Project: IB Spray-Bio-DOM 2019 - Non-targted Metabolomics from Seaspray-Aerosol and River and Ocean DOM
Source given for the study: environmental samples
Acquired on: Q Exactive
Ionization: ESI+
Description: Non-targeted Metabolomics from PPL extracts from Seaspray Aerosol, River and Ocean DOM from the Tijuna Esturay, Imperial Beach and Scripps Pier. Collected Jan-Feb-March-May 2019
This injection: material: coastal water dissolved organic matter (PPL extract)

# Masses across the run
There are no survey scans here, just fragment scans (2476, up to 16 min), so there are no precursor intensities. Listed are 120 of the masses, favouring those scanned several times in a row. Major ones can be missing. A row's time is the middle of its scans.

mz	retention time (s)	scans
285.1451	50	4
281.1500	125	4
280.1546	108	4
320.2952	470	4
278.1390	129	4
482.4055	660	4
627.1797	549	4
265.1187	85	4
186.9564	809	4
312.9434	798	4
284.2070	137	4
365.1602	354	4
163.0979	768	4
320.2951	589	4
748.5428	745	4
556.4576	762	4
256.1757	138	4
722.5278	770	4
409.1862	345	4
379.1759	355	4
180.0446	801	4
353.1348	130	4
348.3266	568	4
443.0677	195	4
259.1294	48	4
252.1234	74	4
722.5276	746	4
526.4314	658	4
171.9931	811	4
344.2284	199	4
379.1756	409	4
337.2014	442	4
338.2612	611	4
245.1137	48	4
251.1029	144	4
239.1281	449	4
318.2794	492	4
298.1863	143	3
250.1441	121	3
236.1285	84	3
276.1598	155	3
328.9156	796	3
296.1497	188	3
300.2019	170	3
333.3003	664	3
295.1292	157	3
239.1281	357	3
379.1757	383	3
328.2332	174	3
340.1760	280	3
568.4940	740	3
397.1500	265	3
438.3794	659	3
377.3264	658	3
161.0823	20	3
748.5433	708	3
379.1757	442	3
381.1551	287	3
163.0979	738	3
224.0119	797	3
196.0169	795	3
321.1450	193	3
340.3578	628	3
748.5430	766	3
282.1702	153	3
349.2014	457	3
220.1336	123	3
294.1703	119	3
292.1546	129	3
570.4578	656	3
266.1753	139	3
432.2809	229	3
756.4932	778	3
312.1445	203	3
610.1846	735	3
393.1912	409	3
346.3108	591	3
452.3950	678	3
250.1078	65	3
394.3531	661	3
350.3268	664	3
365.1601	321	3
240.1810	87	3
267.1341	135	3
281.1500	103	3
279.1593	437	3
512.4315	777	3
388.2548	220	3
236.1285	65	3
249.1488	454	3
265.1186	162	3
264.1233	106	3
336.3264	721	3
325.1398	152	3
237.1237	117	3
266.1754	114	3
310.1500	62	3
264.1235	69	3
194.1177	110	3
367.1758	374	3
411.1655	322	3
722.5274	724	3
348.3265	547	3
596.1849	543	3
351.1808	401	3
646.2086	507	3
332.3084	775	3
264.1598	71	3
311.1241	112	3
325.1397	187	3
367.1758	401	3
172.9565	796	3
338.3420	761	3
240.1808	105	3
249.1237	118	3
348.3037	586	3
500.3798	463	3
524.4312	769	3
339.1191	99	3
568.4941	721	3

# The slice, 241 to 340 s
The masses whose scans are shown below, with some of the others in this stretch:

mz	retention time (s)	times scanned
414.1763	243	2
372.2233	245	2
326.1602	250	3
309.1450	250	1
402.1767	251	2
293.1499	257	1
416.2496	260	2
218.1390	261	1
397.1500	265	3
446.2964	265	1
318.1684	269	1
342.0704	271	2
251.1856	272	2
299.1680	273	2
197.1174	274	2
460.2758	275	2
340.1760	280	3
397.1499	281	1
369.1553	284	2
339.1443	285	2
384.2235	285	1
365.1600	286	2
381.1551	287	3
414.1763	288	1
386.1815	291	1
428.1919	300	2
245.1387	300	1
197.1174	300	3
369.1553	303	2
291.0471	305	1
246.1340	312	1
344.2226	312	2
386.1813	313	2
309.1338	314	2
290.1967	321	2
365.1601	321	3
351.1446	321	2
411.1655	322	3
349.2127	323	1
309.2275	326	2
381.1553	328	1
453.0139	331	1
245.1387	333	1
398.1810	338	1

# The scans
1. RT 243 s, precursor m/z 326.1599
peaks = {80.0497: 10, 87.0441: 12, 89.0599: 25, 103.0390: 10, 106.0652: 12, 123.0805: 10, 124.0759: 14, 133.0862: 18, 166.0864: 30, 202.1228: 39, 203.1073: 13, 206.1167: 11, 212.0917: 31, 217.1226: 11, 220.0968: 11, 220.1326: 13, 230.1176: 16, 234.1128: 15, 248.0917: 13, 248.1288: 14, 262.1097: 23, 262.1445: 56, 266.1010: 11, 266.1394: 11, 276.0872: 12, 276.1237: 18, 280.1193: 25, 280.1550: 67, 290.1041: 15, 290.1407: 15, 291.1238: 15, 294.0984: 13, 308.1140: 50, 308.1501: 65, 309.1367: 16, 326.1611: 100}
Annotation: Ion formula C16H24NO6+; adduct and structure open.
Assigned peaks: m/z 80.0497 C5H6N+ | m/z 87.0441 C4H7O2+ | m/z 89.0599 C4H9O2+ | m/z 103.0390 C4H7O3+ | m/z 106.0652 C7H8N+ | m/z 123.0805 C8H11O+ | m/z 124.0759 C7H10NO+ | m/z 133.0862 C6H13O3+ | m/z 166.0864 C9H12NO2+ | m/z 202.1228 C13H16NO+ | m/z 203.1073 C13H15O2+ | m/z 212.0917 C10H14NO4+ | m/z 217.1226 C14H17O2+ | m/z 220.0968 C12H14NO3+ | m/z 220.1326 C13H18NO2+ | m/z 230.1176 C14H16NO2+ | m/z 234.1128 C13H16NO3+ (loss of C3H8O3) | m/z 248.0917 C13H14NO4+ | m/z 248.1288 C14H18NO3+ (loss of C2H6O3) | m/z 262.1445 C15H20NO3+ (loss of CH2O2 + H2O) | m/z 266.1394 C14H20NO4+ (loss of C2H4O2) | m/z 276.1237 C15H18NO4+ | m/z 280.1193 C14H18NO5+ (loss of C2H6O) | m/z 280.1550 C15H22NO4+ (loss of CH2O2) | m/z 291.1238 C16H19O5+ (loss of H2O + NH3) | m/z 308.1501 C16H22NO5+ (loss of H2O) | m/z 326.1611 precursor

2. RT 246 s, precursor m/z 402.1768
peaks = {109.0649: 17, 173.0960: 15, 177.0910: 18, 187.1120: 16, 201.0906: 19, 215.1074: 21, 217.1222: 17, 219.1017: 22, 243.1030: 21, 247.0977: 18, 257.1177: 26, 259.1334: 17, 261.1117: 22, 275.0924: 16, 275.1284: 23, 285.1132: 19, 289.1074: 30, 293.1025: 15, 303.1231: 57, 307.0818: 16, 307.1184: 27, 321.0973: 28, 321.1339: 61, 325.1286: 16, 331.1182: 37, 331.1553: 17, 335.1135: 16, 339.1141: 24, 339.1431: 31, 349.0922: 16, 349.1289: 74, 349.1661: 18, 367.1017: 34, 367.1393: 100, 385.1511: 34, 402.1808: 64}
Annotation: Ion C18H28NO9+, likely [M+NH4]+ of C18H24O9; structure open.
Assigned peaks: m/z 109.0649 C7H9O+ | m/z 173.0960 C12H13O+ | m/z 177.0910 C11H13O2+ | m/z 187.1120 C13H15O+ | m/z 201.0906 C13H13O2+ | m/z 215.1074 C14H15O2+ | m/z 217.1222 C14H17O2+ | m/z 219.1017 C13H15O3+ | m/z 257.1177 C16H17O3+ | m/z 259.1334 C16H19O3+ | m/z 261.1117 C15H17O4+ | m/z 275.0924 C15H15O5+ | m/z 275.1284 C16H19O4+ | m/z 285.1132 C17H17O4+ | m/z 289.1074 C16H17O5+ | m/z 293.1025 C15H17O6+ | m/z 303.1231 C17H19O5+ | m/z 307.0818 C15H15O7+ | m/z 307.1184 C16H19O6+ | m/z 321.0973 C16H17O7+ | m/z 321.1339 C17H21O6+ | m/z 325.1286 C16H21O7+ (loss of C2H7NO2) | m/z 331.1182 C18H19O6+ | m/z 335.1135 C17H19O7+ | m/z 349.1289 C18H21O7+ (loss of 2 H2O + NH3) | m/z 367.1393 C18H23O8+ (loss of H2O + NH3) | m/z 385.1511 C18H25O9+ (loss of NH3) | m/z 402.1808 precursor

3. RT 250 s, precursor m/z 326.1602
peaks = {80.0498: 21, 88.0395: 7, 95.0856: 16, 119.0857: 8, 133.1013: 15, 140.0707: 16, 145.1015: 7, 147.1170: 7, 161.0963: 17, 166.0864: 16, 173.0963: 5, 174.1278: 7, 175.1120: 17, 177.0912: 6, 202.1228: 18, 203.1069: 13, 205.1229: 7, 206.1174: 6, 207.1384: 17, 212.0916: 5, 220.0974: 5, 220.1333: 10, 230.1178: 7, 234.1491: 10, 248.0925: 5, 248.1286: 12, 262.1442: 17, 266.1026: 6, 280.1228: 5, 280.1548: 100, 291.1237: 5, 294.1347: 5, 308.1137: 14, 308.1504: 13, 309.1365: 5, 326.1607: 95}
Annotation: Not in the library, but it fragments like 3-Pyrrolidineacetic acid, 2-carboxy-4-[(1Z,3E,5R)-5-carboxy-1-methyl-1,3-hexadien-1-yl]-, (2S,3S,4S)- (CC(=CC=CC(C)C(=O)O)C1CNC(C(=O)O)C1CC(=O)O) offset by +14.0157 = +CH2. That gives C16H23NO6 ([M+H]+). Suggests one more CH2 (methylated form or homolog). The formula is firmer than the structure.
Assigned peaks: m/z 80.0498 C5H6N+ | m/z 88.0395 C3H6NO2+ | m/z 95.0856 C7H11+ | m/z 119.0857 C9H11+ | m/z 133.1013 C10H13+ | m/z 140.0707 C7H10NO2+ | m/z 145.1015 C11H13+ | m/z 147.1170 C11H15+ | m/z 161.0963 C11H13O+ | m/z 166.0864 C9H12NO2+ | m/z 173.0963 C12H13O+ | m/z 174.1278 C12H16N+ | m/z 175.1120 C12H15O+ | m/z 177.0912 C11H13O2+ | m/z 202.1228 C13H16NO+ | m/z 203.1069 C13H15O2+ | m/z 205.1229 C13H17O2+ | m/z 206.1174 C12H16NO2+ | m/z 207.1384 C13H19O2+ | m/z 212.0916 C10H14NO4+ | m/z 220.1333 C13H18NO2+ | m/z 230.1178 C14H16NO2+ | m/z 234.1491 C14H20NO2+ (loss of C2H4O4) | m/z 248.1286 C14H18NO3+ (loss of C2H6O3) | m/z 262.1442 C15H20NO3+ (loss of CH2O2 + H2O) | m/z 280.1548 C15H22NO4+ (loss of CH2O2) | m/z 294.1347 C15H20NO5+ (loss of CH4O) | m/z 308.1504 C16H22NO5+ (loss of H2O) | m/z 326.1607 precursor

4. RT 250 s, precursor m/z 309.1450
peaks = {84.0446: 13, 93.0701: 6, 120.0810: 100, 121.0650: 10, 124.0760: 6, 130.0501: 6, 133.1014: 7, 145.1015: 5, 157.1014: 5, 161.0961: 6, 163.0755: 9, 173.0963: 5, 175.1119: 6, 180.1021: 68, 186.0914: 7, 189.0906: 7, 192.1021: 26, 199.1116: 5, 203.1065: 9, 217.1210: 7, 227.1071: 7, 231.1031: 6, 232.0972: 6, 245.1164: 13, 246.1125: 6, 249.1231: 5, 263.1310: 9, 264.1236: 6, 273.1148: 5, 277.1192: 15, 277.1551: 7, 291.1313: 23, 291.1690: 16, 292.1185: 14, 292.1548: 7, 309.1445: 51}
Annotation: Ion formula C15H21N2O5+; adduct and structure open. Class: Carboxylic acids and derivatives.
Assigned peaks: m/z 84.0446 C4H6NO+ | m/z 93.0701 C7H9+ | m/z 120.0810 C8H10N+ | m/z 121.0650 C8H9O+ | m/z 124.0760 C7H10NO+ | m/z 130.0501 C5H8NO3+ | m/z 133.1014 C10H13+ | m/z 145.1015 C11H13+ | m/z 157.1014 C12H13+ | m/z 161.0961 C11H13O+ | m/z 163.0755 C10H11O2+ | m/z 173.0963 C12H13O+ | m/z 175.1119 C12H15O+ | m/z 180.1021 C10H14NO2+ | m/z 186.0914 C12H12NO+ | m/z 189.0906 C12H13O2+ | m/z 192.1021 C11H14NO2+ | m/z 199.1116 C14H15O+ | m/z 203.1065 C13H15O2+ | m/z 232.0972 C13H14NO3+ (loss of C2H7NO2) | m/z 246.1125 C14H16NO3+ (loss of CH5NO2) | m/z 249.1231 C13H17N2O3+ (loss of C2H4O2) | m/z 264.1236 C14H18NO4+ (loss of CH3NO) | m/z 277.1192 C14H17N2O4+ (loss of CH4O) | m/z 292.1185 C15H18NO5+ (loss of NH3) | m/z 309.1445 precursor

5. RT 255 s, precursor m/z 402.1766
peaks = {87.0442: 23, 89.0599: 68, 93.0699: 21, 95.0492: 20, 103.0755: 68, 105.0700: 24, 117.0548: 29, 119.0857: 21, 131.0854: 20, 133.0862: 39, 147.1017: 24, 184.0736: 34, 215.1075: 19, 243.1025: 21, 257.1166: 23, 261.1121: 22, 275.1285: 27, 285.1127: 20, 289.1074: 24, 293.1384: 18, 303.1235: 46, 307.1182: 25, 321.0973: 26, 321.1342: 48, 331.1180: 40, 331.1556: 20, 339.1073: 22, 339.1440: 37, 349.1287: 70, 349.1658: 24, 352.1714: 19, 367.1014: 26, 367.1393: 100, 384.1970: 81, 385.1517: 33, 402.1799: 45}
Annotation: Mass differences fit H2O + NH3 to 367.1393. Low-mass fragments fit 147.1017 C7H15O3+, 133.0862 C6H13O3+, 131.0854 C10H11+, 119.0857 C9H11+, 117.0548 C5H9O3+, 105.0700 C8H9+, 103.0755 C5H11O2+, 95.0492 C6H7O+, 93.0699 C7H9+, 89.0599 C4H9O2+, 87.0442 C4H7O2+. No formula scored well. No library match.

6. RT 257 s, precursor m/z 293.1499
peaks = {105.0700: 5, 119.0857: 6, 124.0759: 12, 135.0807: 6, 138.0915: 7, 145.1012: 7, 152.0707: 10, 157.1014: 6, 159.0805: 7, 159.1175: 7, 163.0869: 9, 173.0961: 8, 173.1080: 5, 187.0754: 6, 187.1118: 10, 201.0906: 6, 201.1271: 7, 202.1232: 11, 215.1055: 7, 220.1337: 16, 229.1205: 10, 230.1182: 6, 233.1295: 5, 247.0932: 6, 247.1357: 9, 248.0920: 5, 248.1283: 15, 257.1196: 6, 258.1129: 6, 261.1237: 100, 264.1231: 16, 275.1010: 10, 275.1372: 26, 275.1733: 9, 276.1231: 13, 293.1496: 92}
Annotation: Ion C15H21N2O4+, likely [M+H]+ of C15H20N2O4; structure open.
Assigned peaks: m/z 105.0700 C8H9+ | m/z 119.0857 C9H11+ | m/z 124.0759 C7H10NO+ | m/z 135.0807 C9H11O+ | m/z 138.0915 C8H12NO+ | m/z 145.1012 C11H13+ | m/z 152.0707 C8H10NO2+ | m/z 157.1014 C12H13+ | m/z 159.0805 C11H11O+ | m/z 159.1175 C12H15+ | m/z 163.0869 C9H11N2O+ | m/z 173.0961 C12H13O+ | m/z 173.1080 C11H13N2+ | m/z 187.0754 C12H11O2+ | m/z 187.1118 C13H15O+ | m/z 201.0906 C13H13O2+ (loss of C2H8N2O2) | m/z 201.1271 C14H17O+ (loss of CH4N2O3) | m/z 202.1232 C13H16NO+ (loss of C2H5NO3) | m/z 220.1337 C13H18NO2+ (loss of C2H3NO2) | m/z 230.1182 C14H16NO2+ (loss of CH5NO2) | m/z 233.1295 C13H17N2O2+ (loss of C2H4O2) | m/z 248.0920 C13H14NO4+ (loss of C2H7N) | m/z 248.1283 C14H18NO3+ (loss of CH3NO) | m/z 258.1129 C15H16NO3+ (loss of H2O + NH3) | m/z 261.1237 C14H17N2O3+ (loss of CH4O) | m/z 264.1231 C14H18NO4+ (loss of CH3N) | m/z 276.1231 C15H18NO4+ (loss of NH3) | m/z 293.1496 precursor

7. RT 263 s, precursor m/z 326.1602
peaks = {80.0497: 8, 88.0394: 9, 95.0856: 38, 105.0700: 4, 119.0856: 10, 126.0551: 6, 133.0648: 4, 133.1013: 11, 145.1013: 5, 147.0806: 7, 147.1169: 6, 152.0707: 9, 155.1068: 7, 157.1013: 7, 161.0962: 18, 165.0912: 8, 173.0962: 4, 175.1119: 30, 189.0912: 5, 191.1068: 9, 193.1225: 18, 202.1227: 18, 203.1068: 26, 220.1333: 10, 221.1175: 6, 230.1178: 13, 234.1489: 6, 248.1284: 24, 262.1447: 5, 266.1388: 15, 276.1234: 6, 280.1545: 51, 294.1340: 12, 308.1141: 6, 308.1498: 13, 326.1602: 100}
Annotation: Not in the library, but it fragments like 3-Pyrrolidineacetic acid, 2-carboxy-4-[(1Z,3E,5R)-5-carboxy-1-methyl-1,3-hexadien-1-yl]-, (2S,3S,4S)- (CC(=CC=CC(C)C(=O)O)C1CNC(C(=O)O)C1CC(=O)O) offset by +14.0157 = +CH2. That gives C16H23NO6 ([M+H]+). Likely change: one more CH2 (methylated form or homolog). The scaffold is a hypothesis.
Assigned peaks: m/z 80.0497 C5H6N+ | m/z 88.0394 C3H6NO2+ | m/z 95.0856 C7H11+ | m/z 105.0700 C8H9+ | m/z 119.0856 C9H11+ | m/z 126.0551 C6H8NO2+ | m/z 133.0648 C9H9O+ | m/z 133.1013 C10H13+ | m/z 145.1013 C11H13+ | m/z 147.0806 C10H11O+ | m/z 147.1169 C11H15+ | m/z 152.0707 C8H10NO2+ | m/z 155.1068 C9H15O2+ | m/z 157.1013 C12H13+ | m/z 161.0962 C11H13O+ | m/z 165.0912 C10H13O2+ | m/z 173.0962 C12H13O+ | m/z 175.1119 C12H15O+ | m/z 189.0912 C12H13O2+ | m/z 191.1068 C12H15O2+ | m/z 193.1225 C12H17O2+ | m/z 202.1227 C13H16NO+ | m/z 203.1068 C13H15O2+ | m/z 220.1333 C13H18NO2+ | m/z 221.1175 C13H17O3+ | m/z 230.1178 C14H16NO2+ | m/z 234.1489 C14H20NO2+ (loss of C2H4O4) | m/z 248.1284 C14H18NO3+ (loss of C2H6O3) | m/z 262.1447 C15H20NO3+ (loss of CH2O2 + H2O) | m/z 266.1388 C14H20NO4+ (loss of C2H4O2) | m/z 276.1234 C15H18NO4+ | m/z 280.1545 C15H22NO4+ (loss of CH2O2) | m/z 294.1340 C15H20NO5+ (loss of CH4O) | m/z 308.1498 C16H22NO5+ (loss of H2O) | m/z 326.1602 precursor

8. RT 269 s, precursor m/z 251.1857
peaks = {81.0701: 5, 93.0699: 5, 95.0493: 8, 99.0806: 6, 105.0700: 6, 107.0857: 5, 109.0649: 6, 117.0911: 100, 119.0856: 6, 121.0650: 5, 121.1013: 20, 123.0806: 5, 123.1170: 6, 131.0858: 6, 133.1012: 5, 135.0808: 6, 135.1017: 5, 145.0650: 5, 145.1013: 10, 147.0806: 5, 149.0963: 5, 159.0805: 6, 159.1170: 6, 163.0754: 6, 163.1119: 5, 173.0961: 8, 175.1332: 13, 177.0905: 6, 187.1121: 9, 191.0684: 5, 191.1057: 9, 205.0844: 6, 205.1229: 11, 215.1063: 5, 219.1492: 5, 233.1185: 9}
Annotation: Ion C12H27O5+, likely [M+H]+ of C12H26O5; structure open.
Assigned peaks: m/z 81.0701 C6H9+ | m/z 93.0699 C7H9+ | m/z 95.0493 C6H7O+ | m/z 99.0806 C6H11O+ | m/z 105.0700 C8H9+ | m/z 107.0857 C8H11+ | m/z 109.0649 C7H9O+ | m/z 117.0911 C6H13O2+ | m/z 119.0856 C9H11+ | m/z 121.0650 C8H9O+ | m/z 121.1013 C9H13+ | m/z 123.0806 C8H11O+ | m/z 123.1170 C9H15+ | m/z 131.0858 C10H11+ | m/z 133.1012 C10H13+ | m/z 135.0808 C9H11O+ | m/z 135.1017 C6H15O3+ | m/z 149.0963 C10H13O+ | m/z 163.1119 C11H15O+ | m/z 175.1332 C9H19O3+ (loss of C3H8O2)

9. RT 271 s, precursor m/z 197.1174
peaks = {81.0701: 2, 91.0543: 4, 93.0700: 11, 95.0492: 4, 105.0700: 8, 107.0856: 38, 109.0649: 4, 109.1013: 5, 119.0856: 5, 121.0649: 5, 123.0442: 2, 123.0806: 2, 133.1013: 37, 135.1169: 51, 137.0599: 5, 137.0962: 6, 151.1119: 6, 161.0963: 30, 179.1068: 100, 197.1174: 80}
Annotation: Neutral formula C11H16O3 ([M+H]+); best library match Loliolide, SMILES CC1(C)CC(O)CC2(C)OC(=O)C=C12.
Assigned peaks: m/z 81.0701 C6H9+ | m/z 91.0543 C7H7+ | m/z 93.0700 C7H9+ | m/z 95.0492 C6H7O+ | m/z 105.0700 C8H9+ (loss of C3H8O3) | m/z 107.0856 C8H11+ (loss of C3H6O3) | m/z 109.0649 C7H9O+ (loss of C4H8O2) | m/z 109.1013 C8H13+ (loss of C3H4O3) | m/z 119.0856 C9H11+ (loss of C2H6O3) | m/z 121.0649 C8H9O+ (loss of C3H8O2) | m/z 123.0442 C7H7O2+ (loss of C4H10O) | m/z 123.0806 C8H11O+ (loss of C3H6O2) | m/z 133.1013 C10H13+ (loss of CH2O2 + H2O) | m/z 135.1169 C10H15+ (loss of CH2O3) | m/z 137.0599 C8H9O2+ (loss of C3H8O) | m/z 137.0962 C9H13O+ (loss of C2H4O2) | m/z 151.1119 C10H15O+ (loss of CH2O2) | m/z 161.0963 C11H13O+ (loss of 2 H2O) | m/z 179.1068 C11H15O2+ (loss of H2O) | m/z 197.1174 precursor

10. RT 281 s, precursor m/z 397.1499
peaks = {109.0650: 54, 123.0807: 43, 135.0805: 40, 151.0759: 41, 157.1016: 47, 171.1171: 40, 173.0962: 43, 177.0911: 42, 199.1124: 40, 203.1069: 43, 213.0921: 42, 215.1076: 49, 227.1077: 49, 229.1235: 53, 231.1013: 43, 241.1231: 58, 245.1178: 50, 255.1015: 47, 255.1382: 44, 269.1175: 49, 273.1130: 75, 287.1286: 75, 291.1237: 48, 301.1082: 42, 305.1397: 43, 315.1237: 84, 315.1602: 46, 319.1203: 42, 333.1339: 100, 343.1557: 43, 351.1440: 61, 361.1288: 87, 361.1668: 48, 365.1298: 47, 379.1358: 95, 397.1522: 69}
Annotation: Ion C19H25O9+, likely [M+H]+ of C19H24O9; structure open.
Assigned peaks: m/z 109.0650 C7H9O+ | m/z 123.0807 C8H11O+ | m/z 135.0805 C9H11O+ | m/z 151.0759 C9H11O2+ | m/z 157.1016 C12H13+ | m/z 171.1171 C13H15+ | m/z 173.0962 C12H13O+ | m/z 177.0911 C11H13O2+ | m/z 199.1124 C14H15O+ | m/z 203.1069 C13H15O2+ | m/z 213.0921 C14H13O2+ | m/z 215.1076 C14H15O2+ | m/z 227.1077 C15H15O2+ | m/z 229.1235 C15H17O2+ | m/z 231.1013 C14H15O3+ | m/z 241.1231 C16H17O2+ | m/z 245.1178 C15H17O3+ | m/z 255.1015 C16H15O3+ | m/z 255.1382 C17H19O2+ | m/z 269.1175 C17H17O3+ | m/z 273.1130 C16H17O4+ | m/z 287.1286 C17H19O4+ | m/z 291.1237 C16H19O5+ | m/z 301.1082 C17H17O5+ | m/z 305.1397 C17H21O5+ (loss of C2H4O4) | m/z 315.1237 C18H19O5+ | m/z 333.1339 C18H21O6+ (loss of CH2O2 + H2O) | m/z 351.1440 C18H23O7+ (loss of CH2O2) | m/z 361.1288 C19H21O7+ (loss of 2 H2O) | m/z 397.1522 precursor

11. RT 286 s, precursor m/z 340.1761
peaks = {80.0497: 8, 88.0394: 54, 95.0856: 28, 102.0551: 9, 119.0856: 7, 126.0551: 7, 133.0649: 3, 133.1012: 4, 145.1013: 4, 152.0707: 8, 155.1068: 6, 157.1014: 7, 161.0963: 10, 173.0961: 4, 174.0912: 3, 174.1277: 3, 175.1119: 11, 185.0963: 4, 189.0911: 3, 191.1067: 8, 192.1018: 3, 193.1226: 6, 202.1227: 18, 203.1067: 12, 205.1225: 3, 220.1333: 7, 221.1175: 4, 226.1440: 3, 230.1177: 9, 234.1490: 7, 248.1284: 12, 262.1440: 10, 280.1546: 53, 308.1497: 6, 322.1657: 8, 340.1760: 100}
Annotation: Ion C17H26NO6+, likely [M+H]+ of C17H25NO6; structure open. Class: Carboxylic acids and derivatives.
Assigned peaks: m/z 80.0497 C5H6N+ | m/z 88.0394 C3H6NO2+ | m/z 95.0856 C7H11+ | m/z 102.0551 C4H8NO2+ | m/z 119.0856 C9H11+ | m/z 126.0551 C6H8NO2+ | m/z 133.0649 C9H9O+ | m/z 133.1012 C10H13+ | m/z 145.1013 C11H13+ | m/z 152.0707 C8H10NO2+ | m/z 155.1068 C9H15O2+ | m/z 157.1014 C12H13+ | m/z 161.0963 C11H13O+ | m/z 173.0961 C12H13O+ | m/z 174.0912 C11H12NO+ | m/z 174.1277 C12H16N+ | m/z 175.1119 C12H15O+ | m/z 185.0963 C13H13O+ | m/z 189.0911 C12H13O2+ | m/z 191.1067 C12H15O2+ | m/z 192.1018 C11H14NO2+ | m/z 193.1226 C12H17O2+ | m/z 202.1227 C13H16NO+ | m/z 203.1067 C13H15O2+ | m/z 205.1225 C13H17O2+ | m/z 220.1333 C13H18NO2+ | m/z 221.1175 C13H17O3+ | m/z 226.1440 C12H20NO3+ | m/z 230.1177 C14H16NO2+ | m/z 234.1490 C14H20NO2+ | m/z 248.1284 C14H18NO3+ (loss of C3H8O3) | m/z 262.1440 C15H20NO3+ (loss of C2H6O3) | m/z 280.1546 C15H22NO4+ (loss of C2H4O2) | m/z 308.1497 C16H22NO5+ (loss of CH4O) | m/z 322.1657 C17H24NO5+ (loss of H2O) | m/z 340.1760 precursor

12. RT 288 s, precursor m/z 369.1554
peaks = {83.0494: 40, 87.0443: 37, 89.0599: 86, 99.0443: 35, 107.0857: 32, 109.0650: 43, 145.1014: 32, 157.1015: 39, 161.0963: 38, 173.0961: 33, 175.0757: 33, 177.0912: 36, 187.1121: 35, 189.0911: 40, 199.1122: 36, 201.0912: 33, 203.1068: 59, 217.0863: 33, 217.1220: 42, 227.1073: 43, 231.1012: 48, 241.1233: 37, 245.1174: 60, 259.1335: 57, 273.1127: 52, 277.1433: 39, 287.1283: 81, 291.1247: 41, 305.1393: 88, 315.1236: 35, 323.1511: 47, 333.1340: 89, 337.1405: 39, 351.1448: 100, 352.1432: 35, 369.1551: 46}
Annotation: Ion C18H25O8+, likely [M+H]+ of C18H24O8; structure open.
Assigned peaks: m/z 83.0494 C5H7O+ | m/z 87.0443 C4H7O2+ | m/z 89.0599 C4H9O2+ | m/z 99.0443 C5H7O2+ | m/z 107.0857 C8H11+ | m/z 109.0650 C7H9O+ | m/z 145.1014 C11H13+ | m/z 157.1015 C12H13+ | m/z 161.0963 C11H13O+ | m/z 173.0961 C12H13O+ | m/z 175.0757 C11H11O2+ | m/z 177.0912 C11H13O2+ | m/z 187.1121 C13H15O+ | m/z 189.0911 C12H13O2+ | m/z 199.1122 C14H15O+ | m/z 201.0912 C13H13O2+ | m/z 203.1068 C13H15O2+ | m/z 217.0863 C13H13O3+ | m/z 217.1220 C14H17O2+ | m/z 227.1073 C15H15O2+ | m/z 231.1012 C14H15O3+ | m/z 241.1233 C16H17O2+ | m/z 245.1174 C15H17O3+ | m/z 259.1335 C16H19O3+ | m/z 273.1127 C16H17O4+ | m/z 277.1433 C16H21O4+ (loss of C2H4O4) | m/z 287.1283 C17H19O4+ | m/z 305.1393 C17H21O5+ (loss of CH2O2 + H2O) | m/z 315.1236 C18H19O5+ (loss of 3 H2O) | m/z 333.1340 C18H21O6+ (loss of 2 H2O) | m/z 351.1448 C18H23O7+ (loss of H2O) | m/z 369.1551 precursor

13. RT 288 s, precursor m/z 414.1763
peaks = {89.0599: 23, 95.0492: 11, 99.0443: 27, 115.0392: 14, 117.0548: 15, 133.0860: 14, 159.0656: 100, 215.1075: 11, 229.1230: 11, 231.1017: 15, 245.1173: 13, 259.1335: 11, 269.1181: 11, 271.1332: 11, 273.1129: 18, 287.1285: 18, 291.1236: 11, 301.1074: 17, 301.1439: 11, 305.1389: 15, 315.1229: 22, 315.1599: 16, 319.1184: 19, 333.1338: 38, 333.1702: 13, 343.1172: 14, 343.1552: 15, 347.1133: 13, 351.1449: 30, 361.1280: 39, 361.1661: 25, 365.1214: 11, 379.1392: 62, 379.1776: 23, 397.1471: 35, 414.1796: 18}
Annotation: Ion formula C19H28NO9+; adduct and structure open.
Assigned peaks: m/z 89.0599 C4H9O2+ | m/z 95.0492 C6H7O+ | m/z 99.0443 C5H7O2+ | m/z 115.0392 C5H7O3+ | m/z 117.0548 C5H9O3+ | m/z 133.0860 C6H13O3+ | m/z 159.0656 C7H11O4+ | m/z 215.1075 C14H15O2+ | m/z 229.1230 C15H17O2+ | m/z 231.1017 C14H15O3+ | m/z 245.1173 C15H17O3+ | m/z 259.1335 C16H19O3+ | m/z 269.1181 C17H17O3+ | m/z 271.1332 C17H19O3+ | m/z 273.1129 C16H17O4+ | m/z 287.1285 C17H19O4+ | m/z 291.1236 C16H19O5+ | m/z 301.1074 C17H17O5+ | m/z 301.1439 C18H21O4+ | m/z 305.1389 C17H21O5+ | m/z 315.1229 C18H19O5+ | m/z 319.1184 C17H19O6+ | m/z 333.1338 C18H21O6+ | m/z 343.1172 C19H19O6+ | m/z 347.1133 C18H19O7+ | m/z 351.1449 C18H23O7+ (loss of CH5NO2) | m/z 361.1280 C19H21O7+ (loss of 2 H2O + NH3) | m/z 379.1392 C19H23O8+ (loss of H2O + NH3) | m/z 414.1796 precursor

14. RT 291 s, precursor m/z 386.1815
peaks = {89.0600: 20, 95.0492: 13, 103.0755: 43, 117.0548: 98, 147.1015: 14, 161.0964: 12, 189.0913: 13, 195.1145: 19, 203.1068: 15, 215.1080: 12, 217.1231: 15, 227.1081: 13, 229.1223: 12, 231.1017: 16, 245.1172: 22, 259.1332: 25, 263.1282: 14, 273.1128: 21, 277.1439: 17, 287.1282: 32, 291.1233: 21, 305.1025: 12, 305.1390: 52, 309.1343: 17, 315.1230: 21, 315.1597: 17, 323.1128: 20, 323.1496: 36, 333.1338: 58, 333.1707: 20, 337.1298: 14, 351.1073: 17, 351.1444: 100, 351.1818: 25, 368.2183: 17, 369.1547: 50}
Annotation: Ion C18H28NO8+, likely [M+NH4]+ of C18H24O8; structure open.
Assigned peaks: m/z 89.0600 C4H9O2+ | m/z 95.0492 C6H7O+ | m/z 103.0755 C5H11O2+ | m/z 117.0548 C5H9O3+ | m/z 147.1015 C7H15O3+ | m/z 161.0964 C11H13O+ | m/z 189.0913 C12H13O2+ | m/z 203.1068 C13H15O2+ | m/z 217.1231 C14H17O2+ | m/z 229.1223 C15H17O2+ | m/z 245.1172 C15H17O3+ | m/z 259.1332 C16H19O3+ | m/z 263.1282 C15H19O4+ | m/z 273.1128 C16H17O4+ | m/z 277.1439 C16H21O4+ | m/z 287.1282 C17H19O4+ | m/z 291.1233 C16H19O5+ | m/z 305.1025 C16H17O6+ | m/z 305.1390 C17H21O5+ | m/z 309.1343 C16H21O6+ (loss of C2H7NO2) | m/z 315.1230 C18H19O5+ | m/z 323.1128 C16H19O7+ | m/z 323.1496 C17H23O6+ (loss of CH5NO2) | m/z 333.1338 C18H21O6+ (loss of 2 H2O + NH3) | m/z 337.1298 C17H21O7+ | m/z 351.1444 C18H23O7+ (loss of H2O + NH3) | m/z 369.1547 C18H25O8+ (loss of NH3)

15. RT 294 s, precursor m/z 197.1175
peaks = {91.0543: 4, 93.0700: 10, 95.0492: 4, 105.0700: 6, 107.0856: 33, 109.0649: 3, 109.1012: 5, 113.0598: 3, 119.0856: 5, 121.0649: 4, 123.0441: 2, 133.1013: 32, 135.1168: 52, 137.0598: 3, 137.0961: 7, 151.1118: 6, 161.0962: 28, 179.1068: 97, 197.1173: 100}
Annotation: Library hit: Loliolide; C11H16O3; [M+H]+; CC1(C)CC(O)CC2(C)OC(=O)C=C12.
Assigned peaks: m/z 91.0543 C7H7+ | m/z 93.0700 C7H9+ | m/z 95.0492 C6H7O+ | m/z 105.0700 C8H9+ (loss of C3H8O3) | m/z 107.0856 C8H11+ (loss of C3H6O3) | m/z 109.0649 C7H9O+ (loss of C4H8O2) | m/z 109.1012 C8H13+ (loss of C3H4O3) | m/z 113.0598 C6H9O2+ (loss of C5H8O) | m/z 119.0856 C9H11+ (loss of C2H6O3) | m/z 121.0649 C8H9O+ (loss of C3H8O2) | m/z 123.0441 C7H7O2+ (loss of C4H10O) | m/z 133.1013 C10H13+ (loss of CH2O2 + H2O) | m/z 135.1168 C10H15+ (loss of CH2O3) | m/z 137.0598 C8H9O2+ (loss of C3H8O) | m/z 137.0961 C9H13O+ (loss of C2H4O2) | m/z 151.1118 C10H15O+ (loss of CH2O2) | m/z 161.0962 C11H13O+ (loss of 2 H2O) | m/z 179.1068 C11H15O2+ (loss of H2O) | m/z 197.1173 precursor

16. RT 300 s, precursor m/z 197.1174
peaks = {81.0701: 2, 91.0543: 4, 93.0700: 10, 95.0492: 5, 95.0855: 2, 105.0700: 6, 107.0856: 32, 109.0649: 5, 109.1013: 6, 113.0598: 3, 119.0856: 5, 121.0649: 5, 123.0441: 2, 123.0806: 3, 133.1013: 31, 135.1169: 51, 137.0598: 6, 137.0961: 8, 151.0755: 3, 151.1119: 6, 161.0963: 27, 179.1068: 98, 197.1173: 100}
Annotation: [M+H]+, C11H16O3, CC1(C)CC(O)CC2(C)OC(=O)C=C12, Loliolide [level 2].
Assigned peaks: m/z 81.0701 C6H9+ | m/z 91.0543 C7H7+ | m/z 93.0700 C7H9+ | m/z 95.0492 C6H7O+ | m/z 95.0855 C7H11+ | m/z 105.0700 C8H9+ (loss of C3H8O3) | m/z 107.0856 C8H11+ (loss of C3H6O3) | m/z 109.0649 C7H9O+ (loss of C4H8O2) | m/z 109.1013 C8H13+ (loss of C3H4O3) | m/z 113.0598 C6H9O2+ (loss of C5H8O) | m/z 119.0856 C9H11+ (loss of C2H6O3) | m/z 121.0649 C8H9O+ (loss of C3H8O2) | m/z 123.0441 C7H7O2+ (loss of C4H10O) | m/z 123.0806 C8H11O+ (loss of C3H6O2) | m/z 133.1013 C10H13+ (loss of CH2O2 + H2O) | m/z 135.1169 C10H15+ (loss of CH2O3) | m/z 137.0598 C8H9O2+ (loss of C3H8O) | m/z 137.0961 C9H13O+ (loss of C2H4O2) | m/z 151.0755 C9H11O2+ (loss of C2H6O) | m/z 151.1119 C10H15O+ (loss of CH2O2) | m/z 161.0963 C11H13O+ (loss of 2 H2O) | m/z 179.1068 C11H15O2+ (loss of H2O) | m/z 197.1173 precursor

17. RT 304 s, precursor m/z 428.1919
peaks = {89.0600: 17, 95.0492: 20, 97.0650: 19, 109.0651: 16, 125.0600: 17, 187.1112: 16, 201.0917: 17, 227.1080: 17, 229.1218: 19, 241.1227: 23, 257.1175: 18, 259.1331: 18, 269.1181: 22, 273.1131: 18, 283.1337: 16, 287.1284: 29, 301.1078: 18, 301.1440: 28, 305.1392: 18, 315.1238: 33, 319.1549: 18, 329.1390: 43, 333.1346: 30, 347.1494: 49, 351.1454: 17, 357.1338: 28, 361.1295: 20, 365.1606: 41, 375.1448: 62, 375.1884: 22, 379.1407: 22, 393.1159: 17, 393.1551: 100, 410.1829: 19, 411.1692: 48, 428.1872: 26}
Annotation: Ion formula C20H30NO9+; adduct and structure open.
Assigned peaks: m/z 89.0600 C4H9O2+ | m/z 95.0492 C6H7O+ | m/z 97.0650 C6H9O+ | m/z 109.0651 C7H9O+ | m/z 125.0600 C7H9O2+ | m/z 187.1112 C13H15O+ | m/z 201.0917 C13H13O2+ | m/z 229.1218 C15H17O2+ | m/z 259.1331 C16H19O3+ | m/z 269.1181 C17H17O3+ | m/z 283.1337 C18H19O3+ | m/z 287.1284 C17H19O4+ | m/z 301.1078 C17H17O5+ | m/z 301.1440 C18H21O4+ | m/z 305.1392 C17H21O5+ | m/z 315.1238 C18H19O5+ | m/z 319.1549 C18H23O5+ | m/z 329.1390 C19H21O5+ | m/z 333.1346 C18H21O6+ | m/z 347.1494 C19H23O6+ | m/z 351.1454 C18H23O7+ (loss of C2H7NO2) | m/z 357.1338 C20H21O6+ | m/z 361.1295 C19H21O7+ | m/z 365.1606 C19H25O7+ (loss of CH5NO2) | m/z 375.1448 C20H23O7+ (loss of 2 H2O + NH3) | m/z 375.1884 C17H29NO8+• | m/z 393.1551 C20H25O8+ (loss of H2O + NH3) | m/z 410.1829 C20H28NO8+ (loss of H2O) | m/z 428.1872 precursor

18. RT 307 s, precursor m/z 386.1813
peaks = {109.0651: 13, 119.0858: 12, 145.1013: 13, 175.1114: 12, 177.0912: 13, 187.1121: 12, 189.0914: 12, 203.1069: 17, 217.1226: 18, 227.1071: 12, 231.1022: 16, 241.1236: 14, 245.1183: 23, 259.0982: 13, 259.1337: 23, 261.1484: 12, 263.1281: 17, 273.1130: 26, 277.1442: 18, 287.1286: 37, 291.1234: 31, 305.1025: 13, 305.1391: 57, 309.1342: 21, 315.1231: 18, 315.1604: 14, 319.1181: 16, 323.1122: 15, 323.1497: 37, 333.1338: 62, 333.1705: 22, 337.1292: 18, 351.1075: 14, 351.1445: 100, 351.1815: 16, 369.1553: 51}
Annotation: Ion C18H28NO8+, likely [M+NH4]+ of C18H24O8; structure open.
Assigned peaks: m/z 109.0651 C7H9O+ | m/z 119.0858 C9H11+ | m/z 145.1013 C11H13+ | m/z 175.1114 C12H15O+ | m/z 177.0912 C11H13O2+ | m/z 187.1121 C13H15O+ | m/z 189.0914 C12H13O2+ | m/z 203.1069 C13H15O2+ | m/z 217.1226 C14H17O2+ | m/z 227.1071 C15H15O2+ | m/z 241.1236 C16H17O2+ | m/z 245.1183 C15H17O3+ | m/z 259.1337 C16H19O3+ | m/z 261.1484 C16H21O3+ | m/z 263.1281 C15H19O4+ | m/z 273.1130 C16H17O4+ | m/z 277.1442 C16H21O4+ | m/z 287.1286 C17H19O4+ | m/z 291.1234 C16H19O5+ | m/z 305.1025 C16H17O6+ | m/z 305.1391 C17H21O5+ | m/z 309.1342 C16H21O6+ (loss of C2H7NO2) | m/z 315.1231 C18H19O5+ | m/z 319.1181 C17H19O6+ | m/z 323.1122 C16H19O7+ | m/z 323.1497 C17H23O6+ (loss of CH5NO2) | m/z 333.1338 C18H21O6+ (loss of 2 H2O + NH3) | m/z 337.1292 C17H21O7+ | m/z 351.1445 C18H23O7+ (loss of H2O + NH3) | m/z 369.1553 C18H25O8+ (loss of NH3)

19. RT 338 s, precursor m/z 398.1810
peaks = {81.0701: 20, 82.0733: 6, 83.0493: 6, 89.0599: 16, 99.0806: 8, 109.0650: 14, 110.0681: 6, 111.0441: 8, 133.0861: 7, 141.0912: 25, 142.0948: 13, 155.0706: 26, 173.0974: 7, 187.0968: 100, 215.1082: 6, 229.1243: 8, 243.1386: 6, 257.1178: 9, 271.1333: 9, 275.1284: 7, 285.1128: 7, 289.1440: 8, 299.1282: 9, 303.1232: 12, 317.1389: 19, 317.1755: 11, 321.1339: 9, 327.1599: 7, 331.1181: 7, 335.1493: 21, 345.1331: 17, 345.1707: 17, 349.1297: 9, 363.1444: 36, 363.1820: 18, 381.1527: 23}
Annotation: Ion C19H28NO8+, likely [M+NH4]+ of C19H24O8; structure open.
Assigned peaks: m/z 81.0701 C6H9+ | m/z 83.0493 C5H7O+ | m/z 89.0599 C4H9O2+ | m/z 99.0806 C6H11O+ | m/z 109.0650 C7H9O+ | m/z 111.0441 C6H7O2+ | m/z 133.0861 C6H13O3+ | m/z 141.0912 C8H13O2+ | m/z 155.0706 C8H11O3+ | m/z 187.0968 C9H15O4+ | m/z 243.1386 C16H19O2+ | m/z 257.1178 C16H17O3+ | m/z 271.1333 C17H19O3+ | m/z 275.1284 C16H19O4+ | m/z 285.1128 C17H17O4+ | m/z 289.1440 C17H21O4+ | m/z 299.1282 C18H19O4+ | m/z 303.1232 C17H19O5+ | m/z 317.1389 C18H21O5+ | m/z 321.1339 C17H21O6+ (loss of C2H7NO2) | m/z 331.1181 C18H19O6+ | m/z 335.1493 C18H23O6+ (loss of CH5NO2) | m/z 345.1331 C19H21O6+ (loss of 2 H2O + NH3) | m/z 349.1297 C18H21O7+ | m/z 363.1444 C19H23O7+ (loss of H2O + NH3)

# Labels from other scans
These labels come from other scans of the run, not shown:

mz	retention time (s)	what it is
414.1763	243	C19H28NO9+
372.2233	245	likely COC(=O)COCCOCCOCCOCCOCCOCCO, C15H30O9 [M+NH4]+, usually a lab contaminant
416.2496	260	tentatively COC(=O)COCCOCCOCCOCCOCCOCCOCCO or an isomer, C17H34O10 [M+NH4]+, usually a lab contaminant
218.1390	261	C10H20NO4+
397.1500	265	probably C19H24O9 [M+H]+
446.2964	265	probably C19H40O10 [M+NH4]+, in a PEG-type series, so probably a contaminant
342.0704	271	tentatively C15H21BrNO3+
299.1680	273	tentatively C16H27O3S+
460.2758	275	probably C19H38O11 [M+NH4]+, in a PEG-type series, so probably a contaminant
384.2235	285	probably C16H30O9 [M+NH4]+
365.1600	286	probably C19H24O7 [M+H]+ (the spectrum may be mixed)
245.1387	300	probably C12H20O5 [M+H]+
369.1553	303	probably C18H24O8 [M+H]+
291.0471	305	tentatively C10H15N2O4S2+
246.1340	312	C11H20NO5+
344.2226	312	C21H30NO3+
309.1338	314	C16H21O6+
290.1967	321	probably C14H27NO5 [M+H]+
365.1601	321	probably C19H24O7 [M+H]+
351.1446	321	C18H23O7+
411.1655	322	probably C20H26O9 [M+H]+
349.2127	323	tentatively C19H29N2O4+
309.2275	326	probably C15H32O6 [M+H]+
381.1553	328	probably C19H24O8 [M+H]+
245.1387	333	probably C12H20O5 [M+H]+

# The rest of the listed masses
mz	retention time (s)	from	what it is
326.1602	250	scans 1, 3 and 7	probably C16H23NO6 [M+H]+
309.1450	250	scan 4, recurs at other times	C15H21N2O5+ (perhaps background, or a peak's tail)
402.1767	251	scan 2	probably C18H24O9 [M+NH4]+
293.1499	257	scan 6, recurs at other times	probably C15H20N2O4 [M+H]+ (perhaps background, or a peak's tail)
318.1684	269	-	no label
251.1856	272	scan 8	probably C12H26O5 [M+H]+
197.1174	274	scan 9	putatively Loliolide, C11H16O3 [M+H]+
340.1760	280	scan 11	probably C17H25NO6 [M+H]+
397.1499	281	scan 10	probably C19H24O9 [M+H]+
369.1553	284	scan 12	probably C18H24O8 [M+H]+
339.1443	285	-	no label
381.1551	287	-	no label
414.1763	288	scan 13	C19H28NO9+
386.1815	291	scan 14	probably C18H24O8 [M+NH4]+
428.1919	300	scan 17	C20H30NO9+
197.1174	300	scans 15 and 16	putatively Loliolide, C11H16O3 [M+H]+
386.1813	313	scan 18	probably C18H24O8 [M+NH4]+
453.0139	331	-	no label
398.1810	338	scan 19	probably C19H24O8 [M+NH4]+